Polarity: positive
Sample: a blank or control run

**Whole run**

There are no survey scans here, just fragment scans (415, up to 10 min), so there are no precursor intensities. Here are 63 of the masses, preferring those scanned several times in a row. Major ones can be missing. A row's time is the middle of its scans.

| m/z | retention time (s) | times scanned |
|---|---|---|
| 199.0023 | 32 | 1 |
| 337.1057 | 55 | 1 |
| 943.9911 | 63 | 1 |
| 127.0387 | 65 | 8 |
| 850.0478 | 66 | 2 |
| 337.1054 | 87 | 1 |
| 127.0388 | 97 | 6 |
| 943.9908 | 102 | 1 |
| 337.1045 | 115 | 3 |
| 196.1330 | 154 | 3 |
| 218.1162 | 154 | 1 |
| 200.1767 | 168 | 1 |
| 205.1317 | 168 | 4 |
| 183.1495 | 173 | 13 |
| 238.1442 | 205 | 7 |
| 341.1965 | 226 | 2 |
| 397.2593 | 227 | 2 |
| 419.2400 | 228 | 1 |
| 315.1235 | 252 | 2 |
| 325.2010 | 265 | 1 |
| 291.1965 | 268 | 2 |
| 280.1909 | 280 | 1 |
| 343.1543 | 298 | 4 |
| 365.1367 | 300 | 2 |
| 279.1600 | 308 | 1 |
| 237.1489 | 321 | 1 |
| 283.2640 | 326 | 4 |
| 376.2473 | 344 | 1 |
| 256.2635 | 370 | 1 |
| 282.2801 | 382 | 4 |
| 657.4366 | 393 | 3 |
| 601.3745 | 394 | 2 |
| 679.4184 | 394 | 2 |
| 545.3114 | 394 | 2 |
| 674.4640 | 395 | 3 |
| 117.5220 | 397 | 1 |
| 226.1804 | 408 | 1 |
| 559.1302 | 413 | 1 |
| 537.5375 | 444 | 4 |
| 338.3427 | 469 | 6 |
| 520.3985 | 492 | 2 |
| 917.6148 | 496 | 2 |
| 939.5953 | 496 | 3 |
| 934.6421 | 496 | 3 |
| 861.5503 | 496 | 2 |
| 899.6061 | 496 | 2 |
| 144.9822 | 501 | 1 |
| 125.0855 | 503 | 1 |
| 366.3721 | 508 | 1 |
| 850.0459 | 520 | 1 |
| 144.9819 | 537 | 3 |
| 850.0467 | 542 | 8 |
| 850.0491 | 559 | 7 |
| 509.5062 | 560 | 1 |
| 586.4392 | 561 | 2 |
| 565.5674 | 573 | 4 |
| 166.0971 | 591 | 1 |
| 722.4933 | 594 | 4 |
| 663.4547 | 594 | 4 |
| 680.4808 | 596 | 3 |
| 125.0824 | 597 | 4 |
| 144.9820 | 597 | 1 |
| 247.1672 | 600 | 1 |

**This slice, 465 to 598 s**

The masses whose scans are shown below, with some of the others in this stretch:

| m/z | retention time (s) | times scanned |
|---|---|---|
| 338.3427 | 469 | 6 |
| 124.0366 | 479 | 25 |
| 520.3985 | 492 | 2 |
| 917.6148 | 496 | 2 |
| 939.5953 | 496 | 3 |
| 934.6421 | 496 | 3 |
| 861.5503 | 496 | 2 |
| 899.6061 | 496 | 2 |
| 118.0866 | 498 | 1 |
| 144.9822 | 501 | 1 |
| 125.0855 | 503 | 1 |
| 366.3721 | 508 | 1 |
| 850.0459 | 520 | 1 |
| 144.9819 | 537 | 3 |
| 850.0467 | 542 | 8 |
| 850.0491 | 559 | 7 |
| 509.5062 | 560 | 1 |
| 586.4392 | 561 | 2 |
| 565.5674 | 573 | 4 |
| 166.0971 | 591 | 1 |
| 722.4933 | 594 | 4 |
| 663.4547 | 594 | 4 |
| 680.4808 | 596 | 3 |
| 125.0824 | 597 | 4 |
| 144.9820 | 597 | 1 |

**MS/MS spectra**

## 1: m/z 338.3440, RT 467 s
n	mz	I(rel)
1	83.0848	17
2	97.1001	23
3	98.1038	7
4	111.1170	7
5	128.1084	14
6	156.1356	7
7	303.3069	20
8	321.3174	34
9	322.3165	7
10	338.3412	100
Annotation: Tentative composition C22H44NO+. This scan alone may not settle the call.

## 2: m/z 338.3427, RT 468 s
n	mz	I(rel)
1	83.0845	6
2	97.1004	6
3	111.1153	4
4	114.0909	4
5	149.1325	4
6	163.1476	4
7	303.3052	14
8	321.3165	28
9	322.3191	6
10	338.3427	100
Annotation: A weak lead: FA 22:1 amide, C22H43NO, [M+H]+.
Peaks:
338.3427 C22H44NO+ (precursor)
321.3165 C22H41O+
303.3052 C22H39+
163.1476 C12H19+
149.1325 C11H17+
114.0909 C6H12NO+
97.1004 C7H13+
83.0845 C6H11+

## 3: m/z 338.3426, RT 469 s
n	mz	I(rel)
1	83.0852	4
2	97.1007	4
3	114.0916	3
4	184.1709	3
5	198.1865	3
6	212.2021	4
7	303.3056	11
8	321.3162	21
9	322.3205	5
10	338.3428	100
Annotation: A weak lead: FA 22:1 amide, C22H43NO, [M+H]+.
Peaks:
338.3428 C22H44NO+ (precursor)
321.3162 C22H41O+
303.3056 C22H39+
212.2021 C13H26NO+
114.0916 C6H12NO+
97.1007 C7H13+
83.0852 C6H11+

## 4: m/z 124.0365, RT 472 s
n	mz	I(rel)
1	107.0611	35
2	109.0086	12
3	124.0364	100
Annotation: Tentative composition C4H7NNaO2+. This scan alone may not settle the call.

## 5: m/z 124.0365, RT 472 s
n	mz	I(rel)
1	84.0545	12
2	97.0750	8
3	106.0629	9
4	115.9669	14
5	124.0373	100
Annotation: Tentative composition C4H7NNaO2+. This scan alone may not settle the call.

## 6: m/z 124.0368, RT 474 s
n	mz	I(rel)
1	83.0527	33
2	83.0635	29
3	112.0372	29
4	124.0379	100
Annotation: Tentative composition C4H7NNaO2+. This scan alone may not settle the call.

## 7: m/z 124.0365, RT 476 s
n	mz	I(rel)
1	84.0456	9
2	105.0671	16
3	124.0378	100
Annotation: Tentative composition C4H7NNaO2+. This scan alone may not settle the call.

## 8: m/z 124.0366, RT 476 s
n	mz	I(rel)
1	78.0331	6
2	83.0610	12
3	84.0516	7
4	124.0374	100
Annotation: Tentative composition C4H7NNaO2+. This scan alone may not settle the call.

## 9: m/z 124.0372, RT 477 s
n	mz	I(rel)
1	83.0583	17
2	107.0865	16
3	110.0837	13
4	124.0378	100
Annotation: Tentative composition C4H7NNaO2+. This scan alone may not settle the call.

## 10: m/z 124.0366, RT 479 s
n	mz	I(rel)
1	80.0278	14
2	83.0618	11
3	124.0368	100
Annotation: Tentative composition C4H7NNaO2+. This scan alone may not settle the call.

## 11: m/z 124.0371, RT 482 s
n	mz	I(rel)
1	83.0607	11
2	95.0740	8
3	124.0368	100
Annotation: Tentative composition C4H7NNaO2+. This scan alone may not settle the call.

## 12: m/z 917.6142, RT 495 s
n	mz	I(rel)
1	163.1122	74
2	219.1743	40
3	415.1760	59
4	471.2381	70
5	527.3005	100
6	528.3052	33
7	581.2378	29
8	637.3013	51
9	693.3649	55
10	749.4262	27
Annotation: Tentatively CC(C)(C)c1cc(CCC(=O)OCC(CO)(COC(=O)CCc2cc(C(C)(C)C)c(O)c(C(C)(C)C)c2)COC(=O)CCc2cc(C(C)(C)C)c(O)c(C(C)(C)C)c2)cc(C(C)(C)C)c1O (C56H84O10, [M+H]+).
Peaks:
749.4262 C44H61O10+
693.3649 C40H53O10+
637.3013 C36H45O10+
581.2378 C32H37O10+
527.3005 C31H43O7+
471.2381 C27H35O7+
415.1760 C23H27O7+
219.1743 C15H23O+
163.1122 C11H15O+
Ranked candidates for C56H84O10 [M+H]+:
0.69 CC(C)(C)c1cc(CCC(=O)OCC(CO)(COC(=O)CCc2cc(C(C)(C)C)c(O)c(C(C)(C)C)c2)COC(=O)CCc2cc(C(C)(C)C)c(O)c(C(C)(C)C)c2)cc(C(C)(C)C)c1O
0.31 something else

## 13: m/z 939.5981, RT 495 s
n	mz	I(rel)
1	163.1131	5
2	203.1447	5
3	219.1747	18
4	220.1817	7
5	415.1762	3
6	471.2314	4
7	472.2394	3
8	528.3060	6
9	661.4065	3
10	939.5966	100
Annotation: Comes out with scan 12, and together they fit one molecule, C56H84O10, as [M+H]+ there and [M+Na]+ here. Tentatively CC(C)(C)c1cc(CCC(=O)OCC(CO)(COC(=O)CCc2cc(C(C)(C)C)c(O)c(C(C)(C)C)c2)COC(=O)CCc2cc(C(C)(C)C)c(O)c(C(C)(C)C)c2)cc(C(C)(C)C)c1O (C56H84O10, [M+Na]+). Another ion of the same compound would help confirm this.
Peaks:
939.5966 C56H84NaO10+ (precursor)
415.1762 C23H27O7+
220.1817 C15H24O+•
219.1747 C15H23O+

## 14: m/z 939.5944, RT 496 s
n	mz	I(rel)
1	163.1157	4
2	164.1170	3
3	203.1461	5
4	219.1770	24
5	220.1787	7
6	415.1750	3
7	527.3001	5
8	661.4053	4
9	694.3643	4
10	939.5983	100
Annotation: Elutes with scan 12, and together they fit one molecule, C56H84O10, as [M+H]+ there and [M+Na]+ here. That would make the ion C56H84NaO10+.

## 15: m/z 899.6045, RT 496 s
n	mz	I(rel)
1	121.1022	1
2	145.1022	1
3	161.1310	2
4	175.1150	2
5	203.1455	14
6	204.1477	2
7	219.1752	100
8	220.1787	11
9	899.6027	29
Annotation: Tentative composition C56H83O9+. Another ion of the same compound would help confirm this.
Peaks:
899.6027 C56H83O9+ (precursor)
219.1752 C15H23O+

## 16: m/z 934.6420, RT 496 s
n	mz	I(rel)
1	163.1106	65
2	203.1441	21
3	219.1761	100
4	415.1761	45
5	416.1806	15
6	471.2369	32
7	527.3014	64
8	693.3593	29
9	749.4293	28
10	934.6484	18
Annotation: Appears at about the same time as scan 12, and together they fit one molecule, C56H84O10, as [M+H]+ there and [M+NH4]+ here. So this ion is probably C56H88NO10+.
Peaks:
934.6484 C56H88NO10+ (precursor)
749.4293 C44H61O10+
693.3593 C40H53O10+
527.3014 C31H43O7+
471.2369 C27H35O7+
415.1761 C23H27O7+
203.1441 C14H19O+
163.1106 C11H15O+

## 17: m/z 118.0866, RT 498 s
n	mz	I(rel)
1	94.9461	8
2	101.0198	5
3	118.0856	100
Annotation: Tentative composition C5H12NO2+. This scan alone may not settle the call.

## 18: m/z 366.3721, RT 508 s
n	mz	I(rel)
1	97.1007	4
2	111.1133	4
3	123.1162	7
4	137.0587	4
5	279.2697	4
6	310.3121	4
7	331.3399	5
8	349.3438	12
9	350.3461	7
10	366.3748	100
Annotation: Probably FA 24:1 amide, C24H47NO, as [M+H]+.

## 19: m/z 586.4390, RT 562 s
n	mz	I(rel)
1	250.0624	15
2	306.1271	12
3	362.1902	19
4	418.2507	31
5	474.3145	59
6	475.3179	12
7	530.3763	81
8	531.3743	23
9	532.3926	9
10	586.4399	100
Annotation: Likely formula C36H60NO3P ([M+H]+, ion C36H61NO3P+). Class: Benzene and substituted derivatives.
Peaks:
586.4399 C36H61NO3P+ (precursor)
532.3926 C32H55NO3P+
530.3763 C32H53NO3P+
474.3145 C28H45NO3P+
418.2507 C24H37NO3P+
250.0624 C12H13NO3P+
Ranked candidates for C36H60NO3P [M+H]+:
0.11 CCCCN(CCCC)P(=O)(Oc1ccc(C(C)(C)C)cc1C(C)(C)C)Oc1ccc(C(C)(C)C)cc1C(C)(C)C (in silico)
0.03 CC(C)(C)c1cc(C(C)(C)C)c(OP(N)(=O)Oc2c(C(C)(C)C)cc(C(C)(C)C)cc2C(C)(C)C)c(C(C)(C)C)c1 (in silico)
0.86 something else

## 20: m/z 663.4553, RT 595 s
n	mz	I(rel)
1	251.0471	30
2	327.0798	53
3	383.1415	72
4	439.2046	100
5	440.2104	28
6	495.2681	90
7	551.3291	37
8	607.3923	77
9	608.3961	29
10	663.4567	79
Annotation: [M+H]+ of Tris(2,4-di-tert-butylphenyl)phosphate (C42H63O4P); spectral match. CC(C)(C)c1ccc(OP(=O)(Oc2ccc(C(C)(C)C)cc2C(C)(C)C)Oc2ccc(C(C)(C)C)cc2C(C)(C)C)c(C(C)(C)C)c1. (Organic acids and derivatives > Organic phosphoric acids and derivatives).
Peaks:
663.4567 C42H64O4P+ (precursor)
607.3923 C38H56O4P+
551.3291 C34H48O4P+
495.2681 C30H40O4P+
439.2046 C26H32O4P+
383.1415 C22H24O4P+

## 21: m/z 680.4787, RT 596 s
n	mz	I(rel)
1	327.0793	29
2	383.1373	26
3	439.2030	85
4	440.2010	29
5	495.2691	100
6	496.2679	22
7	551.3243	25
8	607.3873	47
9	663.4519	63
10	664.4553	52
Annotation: Appears at about the same time as scan 20, and together they fit one molecule, C42H63O4P, as [M+H]+ there and [M+NH4]+ here. That would make the ion C42H67NO4P+.
Peaks:
663.4519 C42H64O4P+
607.3873 C38H56O4P+
551.3243 C34H48O4P+
440.2010 C25H31NO4P+
439.2030 C26H32O4P+

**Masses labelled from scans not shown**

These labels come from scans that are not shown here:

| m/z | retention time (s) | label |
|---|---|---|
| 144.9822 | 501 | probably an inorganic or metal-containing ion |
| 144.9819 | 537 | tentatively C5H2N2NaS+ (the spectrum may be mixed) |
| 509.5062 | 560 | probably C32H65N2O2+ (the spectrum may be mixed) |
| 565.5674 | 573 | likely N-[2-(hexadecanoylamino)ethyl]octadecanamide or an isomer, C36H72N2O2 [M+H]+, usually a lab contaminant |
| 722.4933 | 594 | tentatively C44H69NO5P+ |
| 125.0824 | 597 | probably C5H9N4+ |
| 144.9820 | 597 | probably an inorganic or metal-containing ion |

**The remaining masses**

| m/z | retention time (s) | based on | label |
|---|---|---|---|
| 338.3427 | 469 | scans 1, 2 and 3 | tentatively FA 22:1 amide, C22H43NO [M+H]+, usually a lab contaminant |
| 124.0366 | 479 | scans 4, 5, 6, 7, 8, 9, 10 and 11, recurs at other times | tentatively C4H7NNaO2+ (perhaps background, or a peak's tail) |
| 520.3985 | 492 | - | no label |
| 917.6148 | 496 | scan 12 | tentatively CC(C)(C)c1cc(CCC(=O)OCC(CO)(COC(=O)CCc2cc(C(C)(C)C)c(O)c(C(C)(C)C)c2)COC(=O)CCc2cc(C(C)(C)C)c(O)c(C(C)(C)C)c2)cc(C(C)(C)C)c1O, C56H84O10 [M+H]+, usually a lab contaminant |
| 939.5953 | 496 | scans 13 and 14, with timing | probably [M+Na]+ of the molecule that gives 917.6148 (C56H84O10), usually a lab contaminant |
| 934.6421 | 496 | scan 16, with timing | probably [M+NH4]+ of the molecule that gives 917.6148 (C56H84O10), usually a lab contaminant |
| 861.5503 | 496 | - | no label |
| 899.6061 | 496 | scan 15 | tentatively C56H83O9+ |
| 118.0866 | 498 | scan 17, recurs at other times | tentatively C5H12NO2+ (perhaps background, or a peak's tail) |
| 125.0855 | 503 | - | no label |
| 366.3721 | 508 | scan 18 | likely FA 24:1 amide, C24H47NO [M+H]+, usually a lab contaminant |
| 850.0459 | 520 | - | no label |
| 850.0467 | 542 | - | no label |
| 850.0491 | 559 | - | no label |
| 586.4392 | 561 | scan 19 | probably C36H60NO3P [M+H]+ |
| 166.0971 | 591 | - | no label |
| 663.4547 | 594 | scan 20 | putatively Tris(2,4-di-tert-butylphenyl)phosphate, C42H63O4P [M+H]+, usually a lab contaminant |
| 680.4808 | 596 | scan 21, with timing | probably [M+NH4]+ of the molecule that gives 663.4547 (putatively Tris(2,4-di-tert-butylphenyl)phosphate), usually a lab contaminant |

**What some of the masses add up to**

- At 496 s, 3 masses probably come from one molecule, tentatively CC(C)(C)c1cc(CCC(=O)OCC(CO)(COC(=O)CCc2cc(C(C)(C)C)c(O)c(C(C)(C)C)c2)COC(=O)CCc2cc(C(C)(C)C)c(O)c(C(C)(C)C)c2)cc(C(C)(C)C)c1O (C56H84O10), usually a lab contaminant: 917.6148 [M+H]+, 939.5953 [M+Na]+ and 934.6421 [M+NH4]+.
- At 594 s, 2 masses probably come from one molecule, putatively Tris(2,4-di-tert-butylphenyl)phosphate (C42H63O4P), usually a lab contaminant: 663.4547 [M+H]+ and 680.4808 [M+NH4]+.